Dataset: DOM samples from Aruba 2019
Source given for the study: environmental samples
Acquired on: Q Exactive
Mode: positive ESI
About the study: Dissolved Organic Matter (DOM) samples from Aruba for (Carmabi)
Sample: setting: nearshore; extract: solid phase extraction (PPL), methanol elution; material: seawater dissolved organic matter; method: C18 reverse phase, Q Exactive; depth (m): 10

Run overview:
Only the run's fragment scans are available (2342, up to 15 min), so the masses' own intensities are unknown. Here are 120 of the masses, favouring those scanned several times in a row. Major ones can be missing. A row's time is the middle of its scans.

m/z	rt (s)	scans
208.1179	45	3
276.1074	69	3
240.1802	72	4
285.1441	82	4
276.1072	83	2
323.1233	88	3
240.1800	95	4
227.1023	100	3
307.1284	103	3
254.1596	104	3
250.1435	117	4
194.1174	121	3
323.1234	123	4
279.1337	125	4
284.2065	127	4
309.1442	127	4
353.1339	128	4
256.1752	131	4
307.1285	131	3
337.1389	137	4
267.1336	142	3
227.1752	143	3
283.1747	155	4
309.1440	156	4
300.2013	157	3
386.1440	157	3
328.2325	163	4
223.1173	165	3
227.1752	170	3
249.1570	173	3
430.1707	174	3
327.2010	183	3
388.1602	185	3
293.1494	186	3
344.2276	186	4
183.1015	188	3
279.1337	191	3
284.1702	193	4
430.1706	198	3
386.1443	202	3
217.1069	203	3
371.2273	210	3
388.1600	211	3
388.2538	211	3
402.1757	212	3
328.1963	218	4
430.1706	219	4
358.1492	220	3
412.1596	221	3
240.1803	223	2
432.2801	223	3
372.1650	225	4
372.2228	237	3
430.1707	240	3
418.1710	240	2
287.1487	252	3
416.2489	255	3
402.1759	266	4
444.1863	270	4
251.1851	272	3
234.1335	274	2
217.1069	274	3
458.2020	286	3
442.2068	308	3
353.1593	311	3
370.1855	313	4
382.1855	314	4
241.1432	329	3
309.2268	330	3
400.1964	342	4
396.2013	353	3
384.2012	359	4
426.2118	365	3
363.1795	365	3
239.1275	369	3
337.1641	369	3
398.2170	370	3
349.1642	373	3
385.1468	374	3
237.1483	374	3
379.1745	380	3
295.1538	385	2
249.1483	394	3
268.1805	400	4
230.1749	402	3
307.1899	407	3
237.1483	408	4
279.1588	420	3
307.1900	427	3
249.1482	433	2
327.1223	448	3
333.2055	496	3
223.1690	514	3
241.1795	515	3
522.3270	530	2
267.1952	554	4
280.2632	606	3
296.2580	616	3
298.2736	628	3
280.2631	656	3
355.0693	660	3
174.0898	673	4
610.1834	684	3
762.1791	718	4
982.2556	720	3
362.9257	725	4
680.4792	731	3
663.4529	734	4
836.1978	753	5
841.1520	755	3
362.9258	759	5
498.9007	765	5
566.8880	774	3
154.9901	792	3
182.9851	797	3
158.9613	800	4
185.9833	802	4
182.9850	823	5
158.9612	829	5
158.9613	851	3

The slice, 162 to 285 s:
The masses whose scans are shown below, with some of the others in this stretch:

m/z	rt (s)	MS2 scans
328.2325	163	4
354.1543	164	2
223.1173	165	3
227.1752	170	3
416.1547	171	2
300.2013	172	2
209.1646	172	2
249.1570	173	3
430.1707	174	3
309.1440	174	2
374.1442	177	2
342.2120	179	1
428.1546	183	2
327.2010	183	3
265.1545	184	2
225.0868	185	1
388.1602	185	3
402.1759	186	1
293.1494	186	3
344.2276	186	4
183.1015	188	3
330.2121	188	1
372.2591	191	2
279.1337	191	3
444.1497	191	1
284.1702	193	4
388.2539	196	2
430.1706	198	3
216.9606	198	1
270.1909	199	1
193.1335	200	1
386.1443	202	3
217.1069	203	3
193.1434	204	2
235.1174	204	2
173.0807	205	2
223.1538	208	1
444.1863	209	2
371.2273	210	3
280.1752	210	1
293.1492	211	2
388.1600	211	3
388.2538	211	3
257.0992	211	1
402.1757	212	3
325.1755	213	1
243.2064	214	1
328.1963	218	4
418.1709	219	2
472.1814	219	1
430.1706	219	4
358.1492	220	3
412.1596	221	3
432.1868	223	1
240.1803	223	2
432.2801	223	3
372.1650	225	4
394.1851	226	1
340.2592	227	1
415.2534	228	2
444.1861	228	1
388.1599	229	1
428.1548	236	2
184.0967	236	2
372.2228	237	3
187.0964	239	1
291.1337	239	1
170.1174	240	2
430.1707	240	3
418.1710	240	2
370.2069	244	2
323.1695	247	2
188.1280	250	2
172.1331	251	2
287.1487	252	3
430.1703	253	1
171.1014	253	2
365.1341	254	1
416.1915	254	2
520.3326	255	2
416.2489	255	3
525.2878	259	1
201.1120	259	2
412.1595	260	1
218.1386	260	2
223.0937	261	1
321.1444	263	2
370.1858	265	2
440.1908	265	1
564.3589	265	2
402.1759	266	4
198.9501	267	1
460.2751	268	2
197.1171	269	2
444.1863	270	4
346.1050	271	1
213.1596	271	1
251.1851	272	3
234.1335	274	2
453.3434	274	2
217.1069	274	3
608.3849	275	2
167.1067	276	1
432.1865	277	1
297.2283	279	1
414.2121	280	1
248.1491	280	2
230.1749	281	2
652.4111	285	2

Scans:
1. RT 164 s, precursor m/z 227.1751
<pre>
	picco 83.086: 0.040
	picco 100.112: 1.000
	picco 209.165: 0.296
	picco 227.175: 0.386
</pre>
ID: Ion formula C12H23N2O2+; adduct and structure open. Confidence 1.00.
Fragment ions:
- 227.175 = C12H23N2O2+ precursor
- 209.165 = C12H21N2O+ loss of H2O
- 100.112 = C6H14N+
- 83.086 = C6H11+

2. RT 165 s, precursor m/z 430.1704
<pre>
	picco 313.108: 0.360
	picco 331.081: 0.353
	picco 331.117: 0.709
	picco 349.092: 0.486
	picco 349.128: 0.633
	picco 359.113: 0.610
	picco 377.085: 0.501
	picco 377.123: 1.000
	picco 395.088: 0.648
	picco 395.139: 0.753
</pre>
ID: Likely formula C19H24O10 ([M+NH4]+, ion C19H28NO10+). Confidence 0.96.
Fragment ions:
- 377.123 = C19H21O8+ loss of 2 H2O + NH3
- 359.113 = C19H19O7+
- 349.128 = C18H21O7+
- 349.092 = C17H17O8+
- 331.117 = C18H19O6+
- 331.081 = C17H15O7+
- 313.108 = C18H17O5+

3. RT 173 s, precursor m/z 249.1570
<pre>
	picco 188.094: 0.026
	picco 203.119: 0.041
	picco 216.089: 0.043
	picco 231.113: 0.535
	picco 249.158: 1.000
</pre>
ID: Best ion formula, uncertain: C12H22N2NaO2+. This ion alone may not settle the call.

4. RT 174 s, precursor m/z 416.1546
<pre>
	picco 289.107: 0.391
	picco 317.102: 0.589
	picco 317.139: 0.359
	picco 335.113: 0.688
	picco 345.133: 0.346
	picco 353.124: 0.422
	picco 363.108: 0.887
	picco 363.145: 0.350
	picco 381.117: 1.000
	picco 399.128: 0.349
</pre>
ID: Likely formula C18H22O10 ([M+NH4]+, ion C18H26NO10+). Confidence 0.98.
Fragment ions:
- 399.128 = C18H23O10+ loss of NH3
- 381.117 = C18H21O9+ loss of H2O + NH3
- 363.108 = C18H19O8+ loss of 2 H2O + NH3
- 353.124 = C17H21O8+ loss of CH5NO2
- 335.113 = C17H19O7+
- 317.102 = C17H17O6+
- 289.107 = C16H17O5+

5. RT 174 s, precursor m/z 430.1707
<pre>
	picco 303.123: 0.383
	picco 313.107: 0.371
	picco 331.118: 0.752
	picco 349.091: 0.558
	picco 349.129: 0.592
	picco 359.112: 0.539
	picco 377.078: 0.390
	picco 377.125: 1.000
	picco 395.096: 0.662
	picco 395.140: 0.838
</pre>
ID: Likely formula C19H24O10 ([M+NH4]+, ion C19H28NO10+). Confidence 0.97.
Fragment ions:
- 359.112 = C19H19O7+
- 349.129 = C18H21O7+
- 349.091 = C17H17O8+
- 331.118 = C18H19O6+
- 313.107 = C18H17O5+
- 303.123 = C17H19O5+

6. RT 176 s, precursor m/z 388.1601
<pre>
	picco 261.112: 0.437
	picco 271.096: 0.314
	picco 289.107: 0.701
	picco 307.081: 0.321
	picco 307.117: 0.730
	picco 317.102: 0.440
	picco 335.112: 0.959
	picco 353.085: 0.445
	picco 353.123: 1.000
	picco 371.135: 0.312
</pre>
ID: Likely formula C17H22O9 ([M+NH4]+, ion C17H26NO9+). Confidence 0.97. Likely class: Prenol lipids.
Fragment ions:
- 371.135 = C17H23O9+ loss of NH3
- 353.123 = C17H21O8+ loss of H2O + NH3
- 335.112 = C17H19O7+ loss of 2 H2O + NH3
- 317.102 = C17H17O6+
- 307.117 = C16H19O6+
- 307.081 = C15H15O7+
- 289.107 = C16H17O5+
- 271.096 = C16H15O4+
- 261.112 = C15H17O4+

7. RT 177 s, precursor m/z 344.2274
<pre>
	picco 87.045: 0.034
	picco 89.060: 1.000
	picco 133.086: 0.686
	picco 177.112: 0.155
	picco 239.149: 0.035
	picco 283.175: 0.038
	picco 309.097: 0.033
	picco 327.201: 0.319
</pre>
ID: heptaethylene glycol, OCCOCCOCCOCCOCCOCCOCCO; C14H30O8, [M+NH4]+. No standard was run. Confidence 0.95. Likely class: Organooxygen compounds.
Fragment ions:
- 327.201 = C14H31O8+ loss of NH3
- 177.112 = C8H17O4+
- 133.086 = C6H13O3+
- 89.060 = C4H9O2+
Candidates for C14H30O8 [M+NH4]+, with the chance of each:
- heptaethylene glycol, OCCOCCOCCOCCOCCOCCOCCO, p=0.95
- not listed, p=0.05

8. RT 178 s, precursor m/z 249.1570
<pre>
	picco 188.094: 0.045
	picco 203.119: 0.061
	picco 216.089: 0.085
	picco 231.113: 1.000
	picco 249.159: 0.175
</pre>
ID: Best ion formula, uncertain: C12H22N2NaO2+. This ion alone may not settle the call. Some main peaks are unassigned, so the spectrum may be mixed.

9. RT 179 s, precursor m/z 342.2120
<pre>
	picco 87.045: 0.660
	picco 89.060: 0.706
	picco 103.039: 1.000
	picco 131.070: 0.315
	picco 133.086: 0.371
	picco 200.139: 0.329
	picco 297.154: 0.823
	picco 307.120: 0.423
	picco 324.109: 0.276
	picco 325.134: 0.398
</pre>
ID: Mass differences fit C2H7N to 297.154. Candidate ion formulas, none certain: C14H32NO8+ 0.52. Assuming C14H32NO8+: assigned product ions: 297.154 C12H25O8+, 133.086 C6H13O3+, 131.070 C6H11O3+, 103.039 C4H7O3+, 89.060 C4H9O2+, 87.045 C4H7O2+.

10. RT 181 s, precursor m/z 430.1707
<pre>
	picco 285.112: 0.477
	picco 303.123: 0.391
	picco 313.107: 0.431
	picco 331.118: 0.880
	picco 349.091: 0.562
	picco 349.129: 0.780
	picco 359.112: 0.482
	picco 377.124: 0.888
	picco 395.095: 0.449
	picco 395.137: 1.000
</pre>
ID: Ion formula C19H28NO10+; adduct and structure open. Confidence 1.00.
Fragment ions:
- 377.124 = C19H21O8+ loss of 2 H2O + NH3
- 359.112 = C19H19O7+
- 349.129 = C18H21O7+
- 349.091 = C17H17O8+
- 331.118 = C18H19O6+
- 313.107 = C18H17O5+
- 303.123 = C17H19O5+
- 285.112 = C17H17O4+

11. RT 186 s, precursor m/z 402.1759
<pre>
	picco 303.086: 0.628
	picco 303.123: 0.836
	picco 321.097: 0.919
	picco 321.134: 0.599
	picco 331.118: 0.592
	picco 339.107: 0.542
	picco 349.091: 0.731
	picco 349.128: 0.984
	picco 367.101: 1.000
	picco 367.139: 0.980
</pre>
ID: Likely formula C18H24O9 ([M+NH4]+, ion C18H28NO9+). Confidence 0.98.
Fragment ions:
- 367.139 = C18H23O8+ loss of H2O + NH3
- 349.128 = C18H21O7+ loss of 2 H2O + NH3
- 339.107 = C16H19O8+
- 331.118 = C18H19O6+
- 321.134 = C17H21O6+
- 321.097 = C16H17O7+
- 303.123 = C17H19O5+
- 303.086 = C16H15O6+

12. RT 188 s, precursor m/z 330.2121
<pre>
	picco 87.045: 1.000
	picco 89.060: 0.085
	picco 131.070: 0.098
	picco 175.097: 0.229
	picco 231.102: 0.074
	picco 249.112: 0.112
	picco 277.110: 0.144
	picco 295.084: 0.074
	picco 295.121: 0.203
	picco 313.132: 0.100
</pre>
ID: Best ion formula, uncertain: C13H32NO8+. This ion alone may not settle the call. Confidence 0.86.
Fragment ions:
- 175.097 = C8H15O4+
- 131.070 = C6H11O3+
- 89.060 = C4H9O2+
- 87.045 = C4H7O2+

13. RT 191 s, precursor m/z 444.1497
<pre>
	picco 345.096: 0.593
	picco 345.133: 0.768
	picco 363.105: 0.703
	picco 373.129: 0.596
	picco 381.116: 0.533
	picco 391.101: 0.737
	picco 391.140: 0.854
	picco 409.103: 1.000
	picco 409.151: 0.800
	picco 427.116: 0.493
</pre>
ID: Likely formula C19H22O11 ([M+NH4]+, ion C19H26NO11+). A better scan would help confirm this. Confidence 0.87.
Fragment ions:
- 345.096 = C18H17O7+

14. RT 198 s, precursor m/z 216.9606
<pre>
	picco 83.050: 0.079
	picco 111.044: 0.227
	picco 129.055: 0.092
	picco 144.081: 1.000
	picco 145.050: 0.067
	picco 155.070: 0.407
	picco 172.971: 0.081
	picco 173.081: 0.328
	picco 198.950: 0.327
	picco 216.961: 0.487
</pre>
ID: Best ion formula, uncertain: C6H6BrN2O2+. The call may need more than this one scan. Some main peaks are unassigned, so the spectrum may be mixed.

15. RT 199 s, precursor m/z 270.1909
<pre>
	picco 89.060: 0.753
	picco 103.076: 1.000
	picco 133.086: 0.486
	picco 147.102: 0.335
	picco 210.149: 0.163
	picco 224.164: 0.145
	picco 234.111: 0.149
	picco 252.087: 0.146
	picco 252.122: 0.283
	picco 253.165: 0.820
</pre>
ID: Tentatively 2,5,8,11,14-Pentaoxahexadecan-16-ol, COCCOCCOCCOCCOCCO (C11H24O6, [M+NH4]+). Confidence 0.64.
Fragment ions:
- 253.165 = C11H25O6+ loss of NH3
- 147.102 = C7H15O3+
- 133.086 = C6H13O3+
- 103.076 = C5H11O2+
- 89.060 = C4H9O2+
Candidates for C11H24O6 [M+NH4]+, with the chance of each:
- 2,5,8,11,14-Pentaoxahexadecan-16-ol, COCCOCCOCCOCCOCCO, p=0.64
- not listed, p=0.36

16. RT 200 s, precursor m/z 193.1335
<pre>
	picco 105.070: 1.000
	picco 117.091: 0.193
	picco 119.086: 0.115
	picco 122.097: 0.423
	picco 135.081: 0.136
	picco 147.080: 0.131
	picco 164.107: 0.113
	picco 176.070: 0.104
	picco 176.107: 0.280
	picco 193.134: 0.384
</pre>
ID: [M+H]+ of C11H16N2O, probably 3-amino-N-(2-phenylethyl)propanamide, NCCC(=O)NCCc1ccccc1. Confidence 0.73.
Fragment ions:
- 193.134 = C11H17N2O+ precursor
- 176.107 = C11H14NO+ loss of NH3
- 164.107 = C10H14NO+ loss of CH3N
- 147.080 = C10H11O+ loss of CH6N2
- 135.081 = C9H11O+ loss of C2H6N2
- 122.097 = C8H12N+ loss of C3H5NO
- 119.086 = C9H11+ loss of C2H6N2O
- 105.070 = C8H9+ loss of C3H8N2O
Candidates for C11H16N2O [M+H]+, with the chance of each:
- 3-amino-N-(2-phenylethyl)propanamide, NCCC(=O)NCCc1ccccc1, p=0.73
- not listed, p=0.27

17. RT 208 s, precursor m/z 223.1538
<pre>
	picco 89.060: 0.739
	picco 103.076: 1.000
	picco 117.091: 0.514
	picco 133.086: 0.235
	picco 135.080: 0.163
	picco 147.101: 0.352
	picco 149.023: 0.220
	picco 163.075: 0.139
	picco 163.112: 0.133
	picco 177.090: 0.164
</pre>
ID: Tentatively Tetraglyme, COCCOCCOCCOCCOC or a related isomer (C10H22O5, [M+H]+). A better scan would help confirm this. Confidence 0.64.
Fragment ions:
- 147.101 = C7H15O3+ loss of C3H8O2
- 135.080 = C9H11O+
- 133.086 = C6H13O3+ loss of C4H10O2
- 117.091 = C6H13O2+
- 103.076 = C5H11O2+
- 89.060 = C4H9O2+
Candidates for C10H22O5 [M+H]+, with the chance of each:
- Tetraglyme, COCCOCCOCCOCCOC, p=0.18
- not listed, p=0.82

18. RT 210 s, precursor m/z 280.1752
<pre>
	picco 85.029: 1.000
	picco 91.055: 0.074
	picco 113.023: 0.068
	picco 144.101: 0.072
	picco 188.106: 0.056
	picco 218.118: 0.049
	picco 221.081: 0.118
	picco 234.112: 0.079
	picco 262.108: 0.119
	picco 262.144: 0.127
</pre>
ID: Best ion formula, uncertain: C12H26NO6+. This ion alone may not settle the call. Confidence 0.53.
Fragment ions:
- 144.101 = C7H14NO2+
- 113.023 = C5H5O3+
- 91.055 = C7H7+
- 85.029 = C4H5O2+

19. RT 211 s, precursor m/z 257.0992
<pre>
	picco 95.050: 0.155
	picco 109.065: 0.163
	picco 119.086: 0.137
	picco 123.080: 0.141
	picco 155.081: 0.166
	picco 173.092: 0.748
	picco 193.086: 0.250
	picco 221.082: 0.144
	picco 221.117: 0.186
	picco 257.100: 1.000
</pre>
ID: Ion formula C10H18NaO6+; adduct and structure open. This ion alone may not settle the call.

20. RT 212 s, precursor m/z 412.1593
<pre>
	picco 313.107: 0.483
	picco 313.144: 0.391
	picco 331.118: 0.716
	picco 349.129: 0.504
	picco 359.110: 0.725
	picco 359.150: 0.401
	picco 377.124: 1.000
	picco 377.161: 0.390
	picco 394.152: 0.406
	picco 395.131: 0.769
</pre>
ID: Likely formula C19H22O9 ([M+NH4]+, ion C19H26NO9+). Confidence 0.89.
Fragment ions:
- 377.124 = C19H21O8+ loss of H2O + NH3
- 349.129 = C18H21O7+ loss of CH5NO2
- 331.118 = C18H19O6+
- 313.107 = C18H17O5+

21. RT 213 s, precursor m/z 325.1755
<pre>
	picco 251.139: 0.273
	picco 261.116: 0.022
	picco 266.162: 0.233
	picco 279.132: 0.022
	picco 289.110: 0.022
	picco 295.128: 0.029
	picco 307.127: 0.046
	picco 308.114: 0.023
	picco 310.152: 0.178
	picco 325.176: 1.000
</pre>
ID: Best ion formula, uncertain: C16H25N2O5+. Confidence 0.69.
Fragment ions:
- 325.176 = C16H25N2O5+ precursor
- 310.152 = C15H22N2O5+•
- 295.128 = C14H19N2O5+ loss of C2H6
- 266.162 = C14H22N2O3+•
- 251.139 = C13H19N2O3+ loss of C3H6O2

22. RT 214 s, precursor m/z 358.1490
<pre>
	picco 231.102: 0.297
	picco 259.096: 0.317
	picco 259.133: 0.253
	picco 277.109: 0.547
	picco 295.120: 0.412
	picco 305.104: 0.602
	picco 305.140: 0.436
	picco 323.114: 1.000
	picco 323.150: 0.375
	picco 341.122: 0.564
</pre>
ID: Likely formula C16H20O8 ([M+NH4]+, ion C16H24NO8+). A better scan would help confirm this. Confidence 0.92.
Fragment ions:
- 341.122 = C16H21O8+ loss of NH3
- 259.096 = C15H15O4+
- 231.102 = C14H15O3+

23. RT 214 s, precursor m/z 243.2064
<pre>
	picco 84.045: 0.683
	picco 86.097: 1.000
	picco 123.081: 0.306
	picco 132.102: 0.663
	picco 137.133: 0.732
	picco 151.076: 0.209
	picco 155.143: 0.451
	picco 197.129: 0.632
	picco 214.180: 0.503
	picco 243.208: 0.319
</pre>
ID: Small ions: 155.143 C10H19O+, 137.133 C10H17+, 132.102 C6H14NO2+, 86.097 C5H12N+, 84.045 C4H6NO+. Candidate ion formulas, none certain: C13H27N2O2+ 0.39.

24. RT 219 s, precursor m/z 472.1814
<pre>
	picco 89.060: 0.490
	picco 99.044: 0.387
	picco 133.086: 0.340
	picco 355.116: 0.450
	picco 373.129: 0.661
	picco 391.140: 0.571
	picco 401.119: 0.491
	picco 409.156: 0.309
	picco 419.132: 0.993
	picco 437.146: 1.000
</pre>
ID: Likely formula C21H26O11 ([M+NH4]+, ion C21H30NO11+). Confidence 0.98.
Fragment ions:
- 391.140 = C20H23O8+
- 373.129 = C20H21O7+
- 133.086 = C6H13O3+
- 99.044 = C5H7O2+
- 89.060 = C4H9O2+

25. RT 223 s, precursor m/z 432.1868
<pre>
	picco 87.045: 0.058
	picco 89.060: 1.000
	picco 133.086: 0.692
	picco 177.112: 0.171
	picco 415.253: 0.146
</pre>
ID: Best ion formula, uncertain: C19H30NO10+. Confidence 0.81.
Fragment ions:
- 177.112 = C8H17O4+
- 133.086 = C6H13O3+
- 89.060 = C4H9O2+
- 87.045 = C4H7O2+

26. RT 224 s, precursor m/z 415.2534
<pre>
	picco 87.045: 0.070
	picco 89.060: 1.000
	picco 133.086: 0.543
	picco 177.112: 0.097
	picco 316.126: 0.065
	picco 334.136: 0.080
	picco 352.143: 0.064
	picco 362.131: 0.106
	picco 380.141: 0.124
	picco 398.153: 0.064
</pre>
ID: [M+H]+ of C18H38O10, probably Nonaethylene glycol, OCCOCCOCCOCCOCCOCCOCCOCCOCCO. A better scan would help confirm this. Confidence 0.77.
Fragment ions:
- 177.112 = C8H17O4+
- 133.086 = C6H13O3+
- 89.060 = C4H9O2+
- 87.045 = C4H7O2+
Candidates for C18H38O10 [M+H]+, with the chance of each:
- Nonaethylene glycol, OCCOCCOCCOCCOCCOCCOCCOCCOCCO, p=0.77
- not listed, p=0.23

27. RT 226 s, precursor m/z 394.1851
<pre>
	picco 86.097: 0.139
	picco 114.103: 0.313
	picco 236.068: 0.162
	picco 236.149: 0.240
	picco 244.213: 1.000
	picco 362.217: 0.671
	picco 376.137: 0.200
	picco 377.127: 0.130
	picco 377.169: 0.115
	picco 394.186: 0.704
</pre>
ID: Small ions: 114.103 C5H12N3+, 86.097 C5H12N+.

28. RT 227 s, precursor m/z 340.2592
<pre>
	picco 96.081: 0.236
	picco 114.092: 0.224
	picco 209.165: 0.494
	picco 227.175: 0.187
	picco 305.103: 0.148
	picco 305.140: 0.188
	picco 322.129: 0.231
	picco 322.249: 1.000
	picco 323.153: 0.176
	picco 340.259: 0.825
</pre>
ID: [M+H]+ of C18H33N3O3, probably O=C1CCCCCNC(=O)CCCCCNC(=O)CCCCCN1. Confidence 0.70. Likely class: Lactams. A better scan would help confirm this.
Fragment ions:
- 340.259 = C18H34N3O3+ precursor
- 322.249 = C18H32N3O2+ loss of H2O
- 227.175 = C12H23N2O2+
- 209.165 = C12H21N2O+
- 114.092 = C6H12NO+
- 96.081 = C6H10N+
Candidates for C18H33N3O3 [M+H]+, with the chance of each:
- O=C1CCCCCNC(=O)CCCCCNC(=O)CCCCCN1, p=0.70
- not listed, p=0.30

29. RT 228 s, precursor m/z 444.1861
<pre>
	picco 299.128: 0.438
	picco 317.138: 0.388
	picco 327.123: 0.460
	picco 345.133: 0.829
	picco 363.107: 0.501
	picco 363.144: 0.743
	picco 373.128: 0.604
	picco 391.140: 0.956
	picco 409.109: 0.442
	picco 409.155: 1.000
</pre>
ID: Likely formula C20H26O10 ([M+NH4]+, ion C20H30NO10+). Confidence 0.98.
Fragment ions:
- 391.140 = C20H23O8+ loss of 2 H2O + NH3
- 373.128 = C20H21O7+
- 363.144 = C19H23O7+
- 363.107 = C18H19O8+
- 345.133 = C19H21O6+
- 327.123 = C19H19O5+
- 317.138 = C18H21O5+
- 299.128 = C18H19O4+

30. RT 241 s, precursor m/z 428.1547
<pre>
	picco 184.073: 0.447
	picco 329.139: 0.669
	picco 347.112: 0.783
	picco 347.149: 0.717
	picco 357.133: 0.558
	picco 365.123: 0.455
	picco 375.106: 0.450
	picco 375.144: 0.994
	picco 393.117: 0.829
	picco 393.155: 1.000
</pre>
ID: No confident match or formula.

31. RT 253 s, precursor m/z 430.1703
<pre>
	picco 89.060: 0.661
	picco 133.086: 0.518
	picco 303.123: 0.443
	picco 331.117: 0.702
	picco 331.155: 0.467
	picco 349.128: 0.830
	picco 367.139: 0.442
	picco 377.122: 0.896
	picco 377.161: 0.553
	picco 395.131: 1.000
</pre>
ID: Likely formula C19H24O10 ([M+NH4]+, ion C19H28NO10+). Confidence 0.95.
Fragment ions:
- 377.122 = C19H21O8+ loss of 2 H2O + NH3
- 367.139 = C18H23O8+ loss of CH5NO2
- 349.128 = C18H21O7+
- 331.117 = C18H19O6+
- 303.123 = C17H19O5+
- 133.086 = C6H13O3+
- 89.060 = C4H9O2+

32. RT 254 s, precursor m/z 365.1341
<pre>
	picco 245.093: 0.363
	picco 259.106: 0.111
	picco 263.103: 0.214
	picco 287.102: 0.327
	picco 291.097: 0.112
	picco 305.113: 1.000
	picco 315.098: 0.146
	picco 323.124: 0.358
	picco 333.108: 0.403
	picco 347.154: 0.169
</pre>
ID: Mass differences fit CH4O to 333.108, C2H2O to 323.124, C2H4O2 to 305.113. Candidate ion formulas, none certain: C17H21N2O7+ 0.67. Top candidate: [M+H]+ of C17H20N2O7. Assuming C17H21N2O7+: assigned product ions: 333.108 C16H17N2O6+, 323.124 C15H19N2O6+, 315.098 C16H15N2O5+, 305.113 C15H17N2O5+, 291.097 C14H15N2O5+, 287.102 C15H15N2O4+, 263.103 C13H15N2O4+, 245.093 C13H13N2O3+.

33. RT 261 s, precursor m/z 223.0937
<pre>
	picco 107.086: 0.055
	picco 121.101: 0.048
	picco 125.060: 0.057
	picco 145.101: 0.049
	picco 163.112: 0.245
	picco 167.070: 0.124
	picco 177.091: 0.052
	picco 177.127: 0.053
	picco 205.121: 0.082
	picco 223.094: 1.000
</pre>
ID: Likely formula C10H16O4 ([M+Na]+, ion C10H16NaO4+). Confidence 0.76.
Fragment ions:
- 223.094 = C10H16NaO4+ precursor
- 167.070 = C9H11O3+
- 125.060 = C7H9O2+ loss of C3H7NaO2
- 121.101 = C9H13+
- 107.086 = C8H11+

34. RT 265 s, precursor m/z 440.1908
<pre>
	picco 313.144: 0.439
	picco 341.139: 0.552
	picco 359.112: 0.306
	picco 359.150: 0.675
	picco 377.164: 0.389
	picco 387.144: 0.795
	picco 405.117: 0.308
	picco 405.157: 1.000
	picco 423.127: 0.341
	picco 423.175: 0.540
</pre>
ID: Likely formula C21H26O9 ([M+NH4]+, ion C21H30NO9+). Confidence 0.93.
Fragment ions:
- 387.144 = C21H23O7+ loss of 2 H2O + NH3
- 359.150 = C20H23O6+
- 359.112 = C19H19O7+
- 341.139 = C20H21O5+
- 313.144 = C19H21O4+

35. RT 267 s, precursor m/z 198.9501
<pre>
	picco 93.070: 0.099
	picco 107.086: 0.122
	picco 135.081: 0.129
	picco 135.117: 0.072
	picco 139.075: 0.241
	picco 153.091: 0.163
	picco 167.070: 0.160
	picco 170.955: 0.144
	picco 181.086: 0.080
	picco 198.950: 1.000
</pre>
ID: Mass differences fit CO to 170.955.

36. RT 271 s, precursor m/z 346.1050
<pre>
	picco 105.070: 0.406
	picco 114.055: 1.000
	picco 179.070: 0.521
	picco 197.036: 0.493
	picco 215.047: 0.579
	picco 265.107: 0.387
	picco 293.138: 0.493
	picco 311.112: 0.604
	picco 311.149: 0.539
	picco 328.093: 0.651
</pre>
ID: Probably not a sample metabolite as such: calcium adduct ion, CaC12H22N2O7+. Confidence 0.62.

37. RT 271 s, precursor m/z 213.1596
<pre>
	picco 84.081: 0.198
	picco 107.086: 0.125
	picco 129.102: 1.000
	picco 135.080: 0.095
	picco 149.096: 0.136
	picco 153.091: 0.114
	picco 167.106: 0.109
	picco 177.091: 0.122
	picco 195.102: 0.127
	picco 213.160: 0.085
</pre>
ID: Likely formula C11H20N2O2 ([M+H]+, ion C11H21N2O2+). Confidence 0.84.
Fragment ions:
- 213.160 = C11H21N2O2+ precursor
- 167.106 = C10H15O2+ loss of CH6N2
- 153.091 = C9H13O2+ loss of C2H8N2
- 149.096 = C10H13O+
- 135.080 = C9H11O+
- 129.102 = C6H13N2O+ loss of C5H8O
- 107.086 = C8H11+
- 84.081 = C5H10N+

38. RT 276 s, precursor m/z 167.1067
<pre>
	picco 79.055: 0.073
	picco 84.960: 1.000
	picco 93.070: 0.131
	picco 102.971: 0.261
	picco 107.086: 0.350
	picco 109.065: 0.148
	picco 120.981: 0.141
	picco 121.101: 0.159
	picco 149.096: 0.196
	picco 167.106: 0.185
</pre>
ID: Likely formula C10H14O2 ([M+H]+, ion C10H15O2+).

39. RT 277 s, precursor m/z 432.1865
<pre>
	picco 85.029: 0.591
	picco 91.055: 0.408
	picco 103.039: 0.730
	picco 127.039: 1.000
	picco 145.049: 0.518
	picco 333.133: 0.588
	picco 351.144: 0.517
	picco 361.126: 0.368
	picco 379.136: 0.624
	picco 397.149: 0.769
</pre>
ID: Best ion formula, uncertain: C19H30NO10+. Confidence 0.84.
Fragment ions:
- 397.149 = C19H25O9+ loss of H2O + NH3
- 351.144 = C18H23O7+
- 333.133 = C18H21O6+
- 145.049 = C6H9O4+
- 127.039 = C6H7O3+
- 103.039 = C4H7O3+
- 91.055 = C7H7+
- 85.029 = C4H5O2+

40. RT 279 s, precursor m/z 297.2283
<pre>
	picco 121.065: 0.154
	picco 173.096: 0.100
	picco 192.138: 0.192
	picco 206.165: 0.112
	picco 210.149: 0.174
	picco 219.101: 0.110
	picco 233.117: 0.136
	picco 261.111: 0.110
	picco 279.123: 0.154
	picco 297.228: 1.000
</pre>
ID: Mass differences fit C3H9NO2 to 206.165.

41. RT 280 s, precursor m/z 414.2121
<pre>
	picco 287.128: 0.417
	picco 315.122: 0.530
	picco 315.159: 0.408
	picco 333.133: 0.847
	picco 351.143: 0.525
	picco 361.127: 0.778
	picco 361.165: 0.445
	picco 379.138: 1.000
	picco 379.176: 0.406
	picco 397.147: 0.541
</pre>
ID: Likely formula C20H28O8 ([M+NH4]+, ion C20H32NO8+). Confidence 0.96.
Fragment ions:
- 379.176 = C20H27O7+ loss of H2O + NH3
- 361.165 = C20H25O6+ loss of 2 H2O + NH3
- 351.143 = C18H23O7+
- 333.133 = C18H21O6+
- 315.159 = C19H23O4+
- 315.122 = C18H19O5+
- 287.128 = C17H19O4+

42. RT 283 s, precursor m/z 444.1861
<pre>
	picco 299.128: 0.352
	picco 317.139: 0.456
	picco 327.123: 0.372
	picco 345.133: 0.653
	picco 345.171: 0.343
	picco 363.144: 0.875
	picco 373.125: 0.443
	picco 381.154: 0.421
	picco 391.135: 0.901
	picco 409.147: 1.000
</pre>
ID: Likely formula C20H26O10 ([M+NH4]+, ion C20H30NO10+). Confidence 0.96.
Fragment ions:
- 381.154 = C19H25O8+ loss of CH5NO2
- 363.144 = C19H23O7+
- 345.133 = C19H21O6+
- 327.123 = C19H19O5+
- 317.139 = C18H21O5+
- 299.128 = C18H19O4+

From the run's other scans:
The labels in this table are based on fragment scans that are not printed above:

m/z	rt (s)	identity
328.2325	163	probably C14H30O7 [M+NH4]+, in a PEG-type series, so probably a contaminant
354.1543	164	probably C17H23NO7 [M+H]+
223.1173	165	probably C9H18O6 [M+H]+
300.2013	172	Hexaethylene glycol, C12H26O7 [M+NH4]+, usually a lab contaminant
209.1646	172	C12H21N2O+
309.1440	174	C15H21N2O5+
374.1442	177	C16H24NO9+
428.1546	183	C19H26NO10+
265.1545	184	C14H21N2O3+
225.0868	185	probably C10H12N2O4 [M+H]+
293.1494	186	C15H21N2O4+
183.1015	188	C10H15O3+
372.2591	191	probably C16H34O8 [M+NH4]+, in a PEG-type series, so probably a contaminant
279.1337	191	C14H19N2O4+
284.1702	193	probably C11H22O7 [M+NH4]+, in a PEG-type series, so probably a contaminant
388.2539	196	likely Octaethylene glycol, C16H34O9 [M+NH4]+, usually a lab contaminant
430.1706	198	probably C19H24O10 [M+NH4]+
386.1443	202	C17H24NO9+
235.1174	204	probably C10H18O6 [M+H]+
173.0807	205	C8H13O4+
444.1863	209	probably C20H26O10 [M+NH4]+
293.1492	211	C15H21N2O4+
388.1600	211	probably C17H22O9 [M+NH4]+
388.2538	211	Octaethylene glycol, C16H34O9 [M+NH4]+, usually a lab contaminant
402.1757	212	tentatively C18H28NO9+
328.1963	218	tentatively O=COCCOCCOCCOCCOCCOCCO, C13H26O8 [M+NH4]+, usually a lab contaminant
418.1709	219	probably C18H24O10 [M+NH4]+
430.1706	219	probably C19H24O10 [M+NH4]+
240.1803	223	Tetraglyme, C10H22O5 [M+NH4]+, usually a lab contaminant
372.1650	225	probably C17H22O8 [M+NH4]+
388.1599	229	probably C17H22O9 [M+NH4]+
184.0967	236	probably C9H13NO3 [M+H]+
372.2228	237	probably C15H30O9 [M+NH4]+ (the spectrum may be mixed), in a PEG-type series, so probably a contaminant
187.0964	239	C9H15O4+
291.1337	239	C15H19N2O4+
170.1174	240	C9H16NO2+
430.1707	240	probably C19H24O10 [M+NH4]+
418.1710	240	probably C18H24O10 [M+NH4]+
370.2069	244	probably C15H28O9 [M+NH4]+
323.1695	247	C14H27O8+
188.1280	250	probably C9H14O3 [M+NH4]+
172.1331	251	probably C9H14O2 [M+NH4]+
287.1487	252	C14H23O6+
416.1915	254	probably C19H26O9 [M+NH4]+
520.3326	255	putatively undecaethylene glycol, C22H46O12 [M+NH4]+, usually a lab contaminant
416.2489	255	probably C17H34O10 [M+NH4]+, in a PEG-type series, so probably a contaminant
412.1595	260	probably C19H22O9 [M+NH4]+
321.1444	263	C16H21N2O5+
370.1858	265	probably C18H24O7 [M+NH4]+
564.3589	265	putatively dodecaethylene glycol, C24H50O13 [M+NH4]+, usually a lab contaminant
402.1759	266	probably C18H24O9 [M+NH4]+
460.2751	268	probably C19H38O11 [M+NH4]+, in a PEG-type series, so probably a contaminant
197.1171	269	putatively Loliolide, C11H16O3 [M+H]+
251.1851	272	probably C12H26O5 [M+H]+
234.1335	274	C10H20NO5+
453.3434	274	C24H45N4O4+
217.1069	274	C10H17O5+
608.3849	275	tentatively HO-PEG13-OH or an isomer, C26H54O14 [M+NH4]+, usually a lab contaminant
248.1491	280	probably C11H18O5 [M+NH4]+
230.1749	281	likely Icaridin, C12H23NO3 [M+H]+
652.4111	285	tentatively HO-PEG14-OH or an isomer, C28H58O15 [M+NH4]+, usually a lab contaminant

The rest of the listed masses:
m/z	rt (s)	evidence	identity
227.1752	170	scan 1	C12H23N2O2+
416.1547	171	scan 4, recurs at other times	probably C18H22O10 [M+NH4]+ (perhaps background, or a peak's tail)
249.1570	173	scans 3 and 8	tentatively C12H22N2NaO2+
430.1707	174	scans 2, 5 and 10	probably C19H24O10 [M+NH4]+
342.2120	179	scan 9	unlabelled
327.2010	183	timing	probably [M+H]+ of the molecule that gives 344.2276 (heptaethylene glycol), usually a lab contaminant
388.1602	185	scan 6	probably C17H22O9 [M+NH4]+
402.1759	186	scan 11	probably C18H24O9 [M+NH4]+
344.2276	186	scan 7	heptaethylene glycol, C14H30O8 [M+NH4]+, usually a lab contaminant
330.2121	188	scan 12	tentatively C13H32NO8+
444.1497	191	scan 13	probably C19H22O11 [M+NH4]+
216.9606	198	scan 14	tentatively C6H6BrN2O2+ (the spectrum may be mixed)
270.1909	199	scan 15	tentatively 2,5,8,11,14-Pentaoxahexadecan-16-ol, C11H24O6 [M+NH4]+, usually a lab contaminant
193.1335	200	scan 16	likely 3-amino-N-(2-phenylethyl)propanamide, C11H16N2O [M+H]+
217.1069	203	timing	probably [M+H-H2O]+ of the molecule that gives 235.1174 (C10H18O6)
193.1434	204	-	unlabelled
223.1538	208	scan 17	tentatively Tetraglyme or an isomer, C10H22O5 [M+H]+, usually a lab contaminant
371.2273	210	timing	probably [M+H]+ of the molecule that gives 388.2538 (Octaethylene glycol), usually a lab contaminant
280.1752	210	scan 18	tentatively C12H26NO6+
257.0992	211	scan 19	probably C10H18NaO6+
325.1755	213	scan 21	tentatively C16H25N2O5+
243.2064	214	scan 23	unlabelled
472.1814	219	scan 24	probably C21H26O11 [M+NH4]+
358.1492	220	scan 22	probably C16H20O8 [M+NH4]+
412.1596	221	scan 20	probably C19H22O9 [M+NH4]+
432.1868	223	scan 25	tentatively C19H30NO10+
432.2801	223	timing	probably [M+NH4]+ of the molecule that gives 415.2534 (likely Nonaethylene glycol), usually a lab contaminant
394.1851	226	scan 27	unlabelled
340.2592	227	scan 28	likely O=C1CCCCCNC(=O)CCCCCNC(=O)CCCCCN1, C18H33N3O3 [M+H]+, usually a lab contaminant
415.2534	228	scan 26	likely Nonaethylene glycol, C18H38O10 [M+H]+, usually a lab contaminant
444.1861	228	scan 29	probably C20H26O10 [M+NH4]+
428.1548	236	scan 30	unlabelled
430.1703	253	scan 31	probably C19H24O10 [M+NH4]+
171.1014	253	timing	probably [M+H]+ of the molecule that gives 188.1280 (C9H14O3)
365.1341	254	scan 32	unlabelled
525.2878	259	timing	probably [M+Na]+ of the molecule that gives 520.3326 (putatively undecaethylene glycol), usually a lab contaminant
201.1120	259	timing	probably [M+H]+ of the molecule that gives 223.0937 (C10H16O4)
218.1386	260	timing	probably [M+NH4]+ of the molecule that gives 223.0937 (C10H16O4)
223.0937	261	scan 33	probably C10H16O4 [M+Na]+
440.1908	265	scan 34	probably C21H26O9 [M+NH4]+
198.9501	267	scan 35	unlabelled
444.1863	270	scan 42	probably C20H26O10 [M+NH4]+
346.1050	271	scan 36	probably a calcium adduct ion
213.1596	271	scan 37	probably C11H20N2O2 [M+H]+
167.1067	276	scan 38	probably C10H14O2 [M+H]+
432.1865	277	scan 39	tentatively C19H30NO10+
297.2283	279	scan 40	unlabelled
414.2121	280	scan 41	probably C20H28O8 [M+NH4]+

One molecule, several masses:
- At 186 s, 2 masses probably come from one molecule, heptaethylene glycol (C14H30O8), usually a lab contaminant: 344.2276 [M+NH4]+ and 327.2010 [M+H]+.
- At 204 s, 2 masses probably come from one molecule, C10H18O6: 235.1174 [M+H]+ and 217.1069 [M+H-H2O]+.
- At 211 s, 2 masses probably come from one molecule, Octaethylene glycol (C16H34O9), usually a lab contaminant: 388.2538 [M+NH4]+ and 371.2273 [M+H]+.
- At 228 s, 2 masses probably come from one molecule, likely Nonaethylene glycol (C18H38O10), usually a lab contaminant: 415.2534 [M+H]+ and 432.2801 [M+NH4]+.
- At 250 s, 2 masses probably come from one molecule, C9H14O3: 188.1280 [M+NH4]+ and 171.1014 [M+H]+.
- At 255 s, 2 masses probably come from one molecule, putatively undecaethylene glycol (C22H46O12), usually a lab contaminant: 520.3326 [M+NH4]+ and 525.2878 [M+Na]+.
- At 261 s, 3 masses probably come from one molecule, C10H16O4: 223.0937 [M+Na]+, 201.1120 [M+H]+ and 218.1386 [M+NH4]+.